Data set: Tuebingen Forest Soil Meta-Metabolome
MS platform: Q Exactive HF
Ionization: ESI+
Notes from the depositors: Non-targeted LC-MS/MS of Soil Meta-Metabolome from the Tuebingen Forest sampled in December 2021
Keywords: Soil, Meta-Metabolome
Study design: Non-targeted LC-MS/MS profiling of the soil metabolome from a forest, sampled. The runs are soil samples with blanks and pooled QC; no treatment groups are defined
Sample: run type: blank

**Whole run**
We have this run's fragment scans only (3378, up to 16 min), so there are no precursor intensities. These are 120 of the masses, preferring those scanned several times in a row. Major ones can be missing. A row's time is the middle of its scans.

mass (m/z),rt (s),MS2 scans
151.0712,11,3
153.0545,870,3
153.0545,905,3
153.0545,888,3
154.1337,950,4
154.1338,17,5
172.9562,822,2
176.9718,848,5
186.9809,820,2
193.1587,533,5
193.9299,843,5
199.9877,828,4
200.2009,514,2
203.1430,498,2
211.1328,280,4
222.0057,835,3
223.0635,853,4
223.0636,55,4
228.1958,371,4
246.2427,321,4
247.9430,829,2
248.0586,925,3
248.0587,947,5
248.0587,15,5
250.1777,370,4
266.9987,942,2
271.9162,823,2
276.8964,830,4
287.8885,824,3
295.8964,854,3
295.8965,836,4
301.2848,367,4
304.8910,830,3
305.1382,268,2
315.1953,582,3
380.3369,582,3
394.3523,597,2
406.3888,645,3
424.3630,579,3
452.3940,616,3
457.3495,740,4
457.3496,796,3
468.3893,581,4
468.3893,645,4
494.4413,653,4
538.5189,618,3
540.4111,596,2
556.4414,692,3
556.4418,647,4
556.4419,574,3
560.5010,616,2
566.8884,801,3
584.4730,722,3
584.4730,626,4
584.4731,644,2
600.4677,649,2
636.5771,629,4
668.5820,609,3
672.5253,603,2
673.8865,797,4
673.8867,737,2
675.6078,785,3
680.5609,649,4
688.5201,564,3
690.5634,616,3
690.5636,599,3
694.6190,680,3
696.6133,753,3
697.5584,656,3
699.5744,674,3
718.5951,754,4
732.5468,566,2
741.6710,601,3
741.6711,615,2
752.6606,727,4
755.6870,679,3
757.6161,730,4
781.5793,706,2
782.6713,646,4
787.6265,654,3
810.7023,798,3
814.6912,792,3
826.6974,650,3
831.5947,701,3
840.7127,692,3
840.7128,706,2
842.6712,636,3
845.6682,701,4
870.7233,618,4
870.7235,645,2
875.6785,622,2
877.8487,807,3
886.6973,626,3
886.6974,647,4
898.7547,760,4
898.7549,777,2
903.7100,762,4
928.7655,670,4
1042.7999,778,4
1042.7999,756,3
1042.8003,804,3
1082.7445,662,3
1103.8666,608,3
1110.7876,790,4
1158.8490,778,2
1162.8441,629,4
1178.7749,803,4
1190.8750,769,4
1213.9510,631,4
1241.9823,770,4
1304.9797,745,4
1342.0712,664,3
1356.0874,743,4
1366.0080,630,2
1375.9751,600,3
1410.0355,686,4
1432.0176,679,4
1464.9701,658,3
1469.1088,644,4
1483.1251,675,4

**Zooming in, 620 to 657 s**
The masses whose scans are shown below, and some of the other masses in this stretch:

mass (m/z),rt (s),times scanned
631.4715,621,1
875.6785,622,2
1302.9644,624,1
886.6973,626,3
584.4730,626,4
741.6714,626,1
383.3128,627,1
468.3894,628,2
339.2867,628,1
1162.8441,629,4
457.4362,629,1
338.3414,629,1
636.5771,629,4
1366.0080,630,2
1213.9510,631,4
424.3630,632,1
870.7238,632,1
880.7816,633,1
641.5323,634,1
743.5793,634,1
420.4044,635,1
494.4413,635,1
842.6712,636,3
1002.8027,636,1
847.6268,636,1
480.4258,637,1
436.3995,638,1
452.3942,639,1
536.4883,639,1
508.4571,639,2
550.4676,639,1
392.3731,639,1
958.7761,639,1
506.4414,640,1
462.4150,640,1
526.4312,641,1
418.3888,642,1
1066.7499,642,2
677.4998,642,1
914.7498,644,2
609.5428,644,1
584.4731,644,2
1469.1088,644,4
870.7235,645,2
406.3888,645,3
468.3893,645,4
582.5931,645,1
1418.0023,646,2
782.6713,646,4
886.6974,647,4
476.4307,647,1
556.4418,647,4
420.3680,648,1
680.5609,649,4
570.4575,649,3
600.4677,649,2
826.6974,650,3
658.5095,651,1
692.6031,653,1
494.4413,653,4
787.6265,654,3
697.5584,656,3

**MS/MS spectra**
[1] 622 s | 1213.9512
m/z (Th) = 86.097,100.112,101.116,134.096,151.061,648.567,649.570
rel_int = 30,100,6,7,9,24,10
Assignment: Small ions: 134.096 C9H12N+, 100.112 C6H14N+, 86.097 C5H12N+. Often a marker: 86.097 (leucine or isoleucine immonium); isomers are possible.

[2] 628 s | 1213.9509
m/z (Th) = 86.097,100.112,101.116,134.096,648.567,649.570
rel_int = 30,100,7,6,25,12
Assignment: Small ions: 134.096 C9H12N+, 100.112 C6H14N+, 86.097 C5H12N+. Often a marker: 86.097 (leucine or isoleucine immonium); isomers are possible.

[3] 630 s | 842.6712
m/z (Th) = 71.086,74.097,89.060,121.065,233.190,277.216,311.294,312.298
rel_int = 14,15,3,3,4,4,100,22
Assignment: Ion formula probably C48H92NO10+. A better scan would help confirm this.

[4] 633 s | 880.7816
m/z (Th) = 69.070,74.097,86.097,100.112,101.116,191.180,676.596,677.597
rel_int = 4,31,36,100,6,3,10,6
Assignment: Small ions: 100.112 C6H14N+, 86.097 C5H12N+, 74.097 C4H12N+. Often a marker: 86.097 (leucine or isoleucine immonium); isomers are possible.

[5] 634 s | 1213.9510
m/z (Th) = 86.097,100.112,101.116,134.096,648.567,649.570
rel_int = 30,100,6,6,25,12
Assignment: Small ions: 134.096 C9H12N+, 100.112 C6H14N+, 86.097 C5H12N+. Often a marker: 86.097 (leucine or isoleucine immonium); isomers are possible.

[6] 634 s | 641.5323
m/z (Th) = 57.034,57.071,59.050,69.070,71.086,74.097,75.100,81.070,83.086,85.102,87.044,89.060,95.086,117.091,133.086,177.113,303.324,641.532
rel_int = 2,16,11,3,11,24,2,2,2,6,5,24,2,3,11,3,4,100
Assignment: Ion formula probably C36H74NaO7+. This ion alone may not settle the call.
Peak formulas, by exact mass:
641.532 C36H74NaO7+ precursor
117.091 C6H13O2+
95.086 C7H11+
87.044 C4H7O2+
85.102 C6H13+
83.086 C6H11+
81.070 C6H9+
71.086 C5H11+
69.070 C5H9+
59.050 C3H7O+
57.071 C4H9+
57.034 C3H5O+

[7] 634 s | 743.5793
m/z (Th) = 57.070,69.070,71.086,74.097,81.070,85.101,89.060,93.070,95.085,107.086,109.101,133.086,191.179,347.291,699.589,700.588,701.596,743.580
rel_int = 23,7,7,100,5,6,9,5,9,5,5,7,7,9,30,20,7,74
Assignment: Small ions: 133.086 C6H13O3+, 107.086 C8H11+, 95.085 C7H11+, 89.060 C4H9O2+, 85.101 C6H13+, 81.070 C6H9+, 74.097 C4H12N+, 71.086 C5H11+, 69.070 C5H9+, 57.070 C4H9+.

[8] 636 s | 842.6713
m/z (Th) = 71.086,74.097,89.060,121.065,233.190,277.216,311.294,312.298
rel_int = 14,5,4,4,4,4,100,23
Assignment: Small ions: 74.097 C4H12N+, 71.086 C5H11+.

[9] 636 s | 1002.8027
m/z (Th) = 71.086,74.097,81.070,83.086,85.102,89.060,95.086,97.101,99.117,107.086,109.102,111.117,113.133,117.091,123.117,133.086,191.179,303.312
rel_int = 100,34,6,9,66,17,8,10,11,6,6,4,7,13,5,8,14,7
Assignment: Small ions: 133.086 C6H13O3+, 117.091 C6H13O2+, 113.133 C8H17+, 109.102 C8H13+, 107.086 C8H11+, 99.117 C7H15+, 97.101 C7H13+, 95.086 C7H11+, 89.060 C4H9O2+, 85.102 C6H13+, 83.086 C6H11+, 81.070 C6H9+, 74.097 C4H12N+, 71.086 C5H11+. Often a marker: 89.060 (polyethylene glycol unit); isomers are possible.

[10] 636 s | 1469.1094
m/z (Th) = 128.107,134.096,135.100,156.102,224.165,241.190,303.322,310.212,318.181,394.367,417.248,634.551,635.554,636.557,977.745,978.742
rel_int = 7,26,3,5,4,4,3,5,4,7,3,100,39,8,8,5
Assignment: Small ions: 134.096 C9H12N+, 128.107 C7H14NO+.

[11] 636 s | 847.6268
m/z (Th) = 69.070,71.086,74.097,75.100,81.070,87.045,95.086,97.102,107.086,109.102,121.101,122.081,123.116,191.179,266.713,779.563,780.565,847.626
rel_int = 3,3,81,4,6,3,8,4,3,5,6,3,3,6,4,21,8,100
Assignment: Small ions: 121.101 C9H13+, 109.102 C8H13+, 95.086 C7H11+, 81.070 C6H9+, 74.097 C4H12N+.

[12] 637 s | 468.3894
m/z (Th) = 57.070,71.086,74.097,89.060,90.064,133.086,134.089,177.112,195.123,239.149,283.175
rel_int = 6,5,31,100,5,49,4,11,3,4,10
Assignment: Ion formula probably C24H54NO7+.
Peak formulas, by exact mass:
283.175 C12H27O7+ (C12H27N lost)
71.086 C5H11+
57.070 C4H9+

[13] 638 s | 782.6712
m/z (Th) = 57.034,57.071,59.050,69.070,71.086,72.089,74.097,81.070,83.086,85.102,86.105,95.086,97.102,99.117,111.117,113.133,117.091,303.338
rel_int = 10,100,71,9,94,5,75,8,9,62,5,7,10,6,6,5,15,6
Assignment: Ion formula probably C43H92NO10+.
Peak formulas, by exact mass:
117.091 C6H13O2+
113.133 C8H17+
111.117 C8H15+
99.117 C7H15+
97.102 C7H13+
95.086 C7H11+
85.102 C6H13+
83.086 C6H11+
81.070 C6H9+
71.086 C5H11+
69.070 C5H9+
59.050 C3H7O+
57.071 C4H9+
57.034 C3H5O+

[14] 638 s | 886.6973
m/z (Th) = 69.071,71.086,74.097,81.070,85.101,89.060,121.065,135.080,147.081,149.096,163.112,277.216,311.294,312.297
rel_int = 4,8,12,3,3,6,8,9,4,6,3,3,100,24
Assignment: Ion C50H96NO11+, likely [M+NH4]+ of C50H92O11; structure open.

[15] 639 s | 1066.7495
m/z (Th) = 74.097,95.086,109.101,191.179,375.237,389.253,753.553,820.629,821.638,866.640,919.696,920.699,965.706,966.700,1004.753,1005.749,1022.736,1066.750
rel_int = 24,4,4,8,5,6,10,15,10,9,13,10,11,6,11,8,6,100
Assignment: Small ions: 109.101 C8H13+, 95.086 C7H11+, 74.097 C4H12N+.

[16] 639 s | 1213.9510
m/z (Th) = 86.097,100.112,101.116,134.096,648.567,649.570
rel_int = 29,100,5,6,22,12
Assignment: Small ions: 134.096 C9H12N+, 100.112 C6H14N+, 86.097 C5H12N+. Often a marker: 86.097 (leucine or isoleucine immonium); isomers are possible.

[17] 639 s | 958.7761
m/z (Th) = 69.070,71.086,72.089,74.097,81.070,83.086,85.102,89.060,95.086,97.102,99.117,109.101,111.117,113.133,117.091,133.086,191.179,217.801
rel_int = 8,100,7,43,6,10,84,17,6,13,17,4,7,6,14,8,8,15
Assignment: Small ions: 117.091 C6H13O2+, 113.133 C8H17+, 111.117 C8H15+, 99.117 C7H15+, 97.102 C7H13+, 95.086 C7H11+, 89.060 C4H9O2+, 85.102 C6H13+, 83.086 C6H11+, 81.070 C6H9+, 74.097 C4H12N+, 71.086 C5H11+, 69.070 C5H9+. Often a marker: 89.060 (polyethylene glycol unit); isomers are possible.

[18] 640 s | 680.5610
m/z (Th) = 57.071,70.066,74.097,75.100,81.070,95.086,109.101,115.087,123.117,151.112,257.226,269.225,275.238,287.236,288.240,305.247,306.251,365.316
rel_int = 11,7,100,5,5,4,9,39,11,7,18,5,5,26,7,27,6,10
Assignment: Small ions: 151.112 C10H15O+, 123.117 C9H15+, 115.087 C5H11N2O+, 109.101 C8H13+, 81.070 C6H9+, 74.097 C4H12N+, 70.066 C4H8N+.

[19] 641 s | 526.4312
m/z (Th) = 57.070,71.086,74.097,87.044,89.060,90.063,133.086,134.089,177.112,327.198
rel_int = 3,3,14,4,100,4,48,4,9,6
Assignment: [M+NH4]+ of C27H56O8; a weak lead is CCCCCCCCCCCCCOCCOCCOCCOCCOCCOCCOCCO or something close to it. Likely class: Organooxygen compounds.
Ranked candidates for C27H56O8 [M+NH4]+:
39% CCCCCCCCCCCCCOCCOCCOCCOCCOCCOCCOCCO
4% CC(C)CCCCCCCCCCOCCOCCOCCOCCOCCOCCOCCO
57% none of these
Peak formulas, by exact mass:
87.044 C4H7O2+

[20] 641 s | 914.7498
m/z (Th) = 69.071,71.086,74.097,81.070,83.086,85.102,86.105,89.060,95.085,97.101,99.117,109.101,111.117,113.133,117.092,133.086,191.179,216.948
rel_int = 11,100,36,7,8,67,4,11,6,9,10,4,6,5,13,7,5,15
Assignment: Small ions: 117.092 C6H13O2+, 111.117 C8H15+, 99.117 C7H15+, 97.101 C7H13+, 95.085 C7H11+, 89.060 C4H9O2+, 85.102 C6H13+, 83.086 C6H11+, 81.070 C6H9+, 74.097 C4H12N+, 71.086 C5H11+.

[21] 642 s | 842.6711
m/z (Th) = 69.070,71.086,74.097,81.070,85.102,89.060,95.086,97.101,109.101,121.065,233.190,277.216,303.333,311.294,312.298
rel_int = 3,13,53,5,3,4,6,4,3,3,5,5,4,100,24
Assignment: Small ions: 95.086 C7H11+, 74.097 C4H12N+, 71.086 C5H11+.

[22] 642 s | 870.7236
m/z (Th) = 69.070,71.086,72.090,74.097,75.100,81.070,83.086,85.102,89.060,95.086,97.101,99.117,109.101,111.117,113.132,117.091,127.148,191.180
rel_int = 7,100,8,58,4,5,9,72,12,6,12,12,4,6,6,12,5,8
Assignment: Small ions: 117.091 C6H13O2+, 113.132 C8H17+, 111.117 C8H15+, 99.117 C7H15+, 97.101 C7H13+, 95.086 C7H11+, 89.060 C4H9O2+, 85.102 C6H13+, 83.086 C6H11+, 81.070 C6H9+, 74.097 C4H12N+, 71.086 C5H11+, 69.070 C5H9+.

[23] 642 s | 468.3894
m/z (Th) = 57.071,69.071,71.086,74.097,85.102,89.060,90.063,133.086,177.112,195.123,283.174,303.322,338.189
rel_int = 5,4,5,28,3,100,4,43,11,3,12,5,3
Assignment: Ion formula probably C24H54NO7+. Likely class: Organooxygen compounds.
Peak formulas, by exact mass:
71.086 C5H11+
57.071 C4H9+

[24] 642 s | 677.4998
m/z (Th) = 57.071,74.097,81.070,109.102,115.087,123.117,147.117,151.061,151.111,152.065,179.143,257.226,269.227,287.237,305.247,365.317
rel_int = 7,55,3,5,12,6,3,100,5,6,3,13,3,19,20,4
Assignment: Small ions: 151.061 C6H7N4O+, 123.117 C9H15+, 115.087 C5H11N2O+, 74.097 C4H12N+.

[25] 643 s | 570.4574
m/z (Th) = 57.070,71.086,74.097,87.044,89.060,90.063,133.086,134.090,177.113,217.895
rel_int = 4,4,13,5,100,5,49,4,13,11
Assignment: Ion C29H64NO9+, likely [M+NH4]+ of C29H60O9; structure open.
Ranked candidates for C29H60O9 [M+NH4]+:
19% CCCCCCCCCCCCCOCCOCCOCCOCCOCCOCCOCCOCCO
81% none of these
Peak formulas, by exact mass:
177.113 C8H17O4+
133.086 C6H13O3+
89.060 C4H9O2+
87.044 C4H7O2+
71.086 C5H11+
57.070 C4H9+

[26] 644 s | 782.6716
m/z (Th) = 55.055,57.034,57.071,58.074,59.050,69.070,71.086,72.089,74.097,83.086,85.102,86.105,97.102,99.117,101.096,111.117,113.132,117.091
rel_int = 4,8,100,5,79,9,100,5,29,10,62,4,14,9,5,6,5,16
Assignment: Ion formula probably C43H92NO10+.
Peak formulas, by exact mass:
117.091 C6H13O2+
113.132 C8H17+
111.117 C8H15+
101.096 C6H13O+
99.117 C7H15+
97.102 C7H13+
85.102 C6H13+
83.086 C6H11+
71.086 C5H11+
69.070 C5H9+
59.050 C3H7O+
57.071 C4H9+
57.034 C3H5O+
55.055 C4H7+

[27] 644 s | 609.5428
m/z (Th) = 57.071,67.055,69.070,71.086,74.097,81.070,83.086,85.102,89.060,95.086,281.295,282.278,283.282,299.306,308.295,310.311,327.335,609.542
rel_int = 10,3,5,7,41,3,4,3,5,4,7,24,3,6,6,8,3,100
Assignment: Small ions: 95.086 C7H11+, 89.060 C4H9O2+, 85.102 C6H13+, 83.086 C6H11+, 81.070 C6H9+, 74.097 C4H12N+, 71.086 C5H11+, 69.070 C5H9+, 67.055 C5H7+.

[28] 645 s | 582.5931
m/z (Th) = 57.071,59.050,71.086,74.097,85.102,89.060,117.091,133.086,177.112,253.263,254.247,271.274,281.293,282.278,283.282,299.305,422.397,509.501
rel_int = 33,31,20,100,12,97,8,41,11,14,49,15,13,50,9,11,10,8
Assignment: Small ions: 133.086 C6H13O3+, 117.091 C6H13O2+, 89.060 C4H9O2+, 85.102 C6H13+, 74.097 C4H12N+, 71.086 C5H11+, 59.050 C3H7O+. Often a marker: 133.086 (polyethylene glycol unit), 89.060 (polyethylene glycol unit); isomers are possible.

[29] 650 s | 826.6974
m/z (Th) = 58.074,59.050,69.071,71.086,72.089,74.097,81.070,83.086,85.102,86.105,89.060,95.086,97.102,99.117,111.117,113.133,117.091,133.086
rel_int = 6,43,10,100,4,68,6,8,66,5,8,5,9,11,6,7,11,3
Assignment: Small ions: 117.091 C6H13O2+, 113.133 C8H17+, 111.117 C8H15+, 99.117 C7H15+, 97.102 C7H13+, 89.060 C4H9O2+, 85.102 C6H13+, 83.086 C6H11+, 81.070 C6H9+, 74.097 C4H12N+, 71.086 C5H11+, 69.071 C5H9+.

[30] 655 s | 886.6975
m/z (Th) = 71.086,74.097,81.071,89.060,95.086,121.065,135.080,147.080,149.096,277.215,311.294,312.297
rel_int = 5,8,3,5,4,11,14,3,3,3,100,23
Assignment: Ion C50H96NO11+, likely [M+NH4]+ of C50H92O11; structure open.

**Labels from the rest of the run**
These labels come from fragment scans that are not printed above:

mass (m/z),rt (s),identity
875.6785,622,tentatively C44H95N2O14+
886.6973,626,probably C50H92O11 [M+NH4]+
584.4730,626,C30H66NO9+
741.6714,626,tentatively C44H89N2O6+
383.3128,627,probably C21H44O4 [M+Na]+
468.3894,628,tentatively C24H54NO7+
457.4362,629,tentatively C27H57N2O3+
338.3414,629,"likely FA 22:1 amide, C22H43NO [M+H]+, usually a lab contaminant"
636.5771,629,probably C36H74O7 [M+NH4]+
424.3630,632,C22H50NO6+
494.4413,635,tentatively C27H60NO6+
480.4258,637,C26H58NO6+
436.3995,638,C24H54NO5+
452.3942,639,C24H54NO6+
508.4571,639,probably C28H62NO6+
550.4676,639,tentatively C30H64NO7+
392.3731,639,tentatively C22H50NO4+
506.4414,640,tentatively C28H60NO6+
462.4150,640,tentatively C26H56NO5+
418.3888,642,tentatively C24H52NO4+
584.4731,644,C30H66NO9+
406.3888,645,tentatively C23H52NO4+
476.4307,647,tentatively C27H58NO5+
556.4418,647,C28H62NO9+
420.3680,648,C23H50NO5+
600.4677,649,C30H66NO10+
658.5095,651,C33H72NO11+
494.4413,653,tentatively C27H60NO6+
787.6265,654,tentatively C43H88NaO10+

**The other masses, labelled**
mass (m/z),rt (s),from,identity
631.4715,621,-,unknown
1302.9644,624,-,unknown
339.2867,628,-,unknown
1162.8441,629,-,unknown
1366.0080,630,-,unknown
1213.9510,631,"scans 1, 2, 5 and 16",unknown
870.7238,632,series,"probably an ethoxylated polymer, one of a series with steps of C2H4O"
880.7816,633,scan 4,unknown
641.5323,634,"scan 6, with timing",probably [M+Na]+ of the molecule that gives 636.5771 (C36H74O7)
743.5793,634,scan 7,unknown
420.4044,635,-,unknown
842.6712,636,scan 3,tentatively C48H92NO10+
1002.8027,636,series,"probably an ethoxylated polymer, one of a series with steps of C2H4O"
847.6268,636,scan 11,unknown
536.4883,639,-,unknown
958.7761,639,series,"probably an ethoxylated polymer, one of a series with steps of C2H4O"
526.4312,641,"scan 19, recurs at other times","tentatively CCCCCCCCCCCCCOCCOCCOCCOCCOCCOCCOCCO or an isomer, C27H56O8 [M+NH4]+, usually a lab contaminant (perhaps background, or a peak's tail)"
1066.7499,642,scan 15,unknown
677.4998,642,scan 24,unknown
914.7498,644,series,"probably an ethoxylated polymer, one of a series with steps of C2H4O"
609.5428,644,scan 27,unknown
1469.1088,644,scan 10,unknown
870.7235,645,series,"probably an ethoxylated polymer, one of a series with steps of C2H4O"
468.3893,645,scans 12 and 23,tentatively C24H54NO7+
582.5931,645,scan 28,unknown
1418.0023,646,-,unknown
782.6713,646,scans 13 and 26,"tentatively C43H92NO10+, in a PEG-type series, so probably a contaminant"
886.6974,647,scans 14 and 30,probably C50H92O11 [M+NH4]+
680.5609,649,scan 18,unknown
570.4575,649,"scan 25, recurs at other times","probably C29H60O9 [M+NH4]+ (perhaps background, or a peak's tail)"
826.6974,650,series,"probably an ethoxylated polymer, one of a series with steps of C2H4O"
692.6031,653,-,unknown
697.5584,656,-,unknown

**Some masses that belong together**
- At 629 s, 2 masses probably come from one molecule, C36H74O7: 636.5771 [M+NH4]+ and 641.5323 [M+Na]+.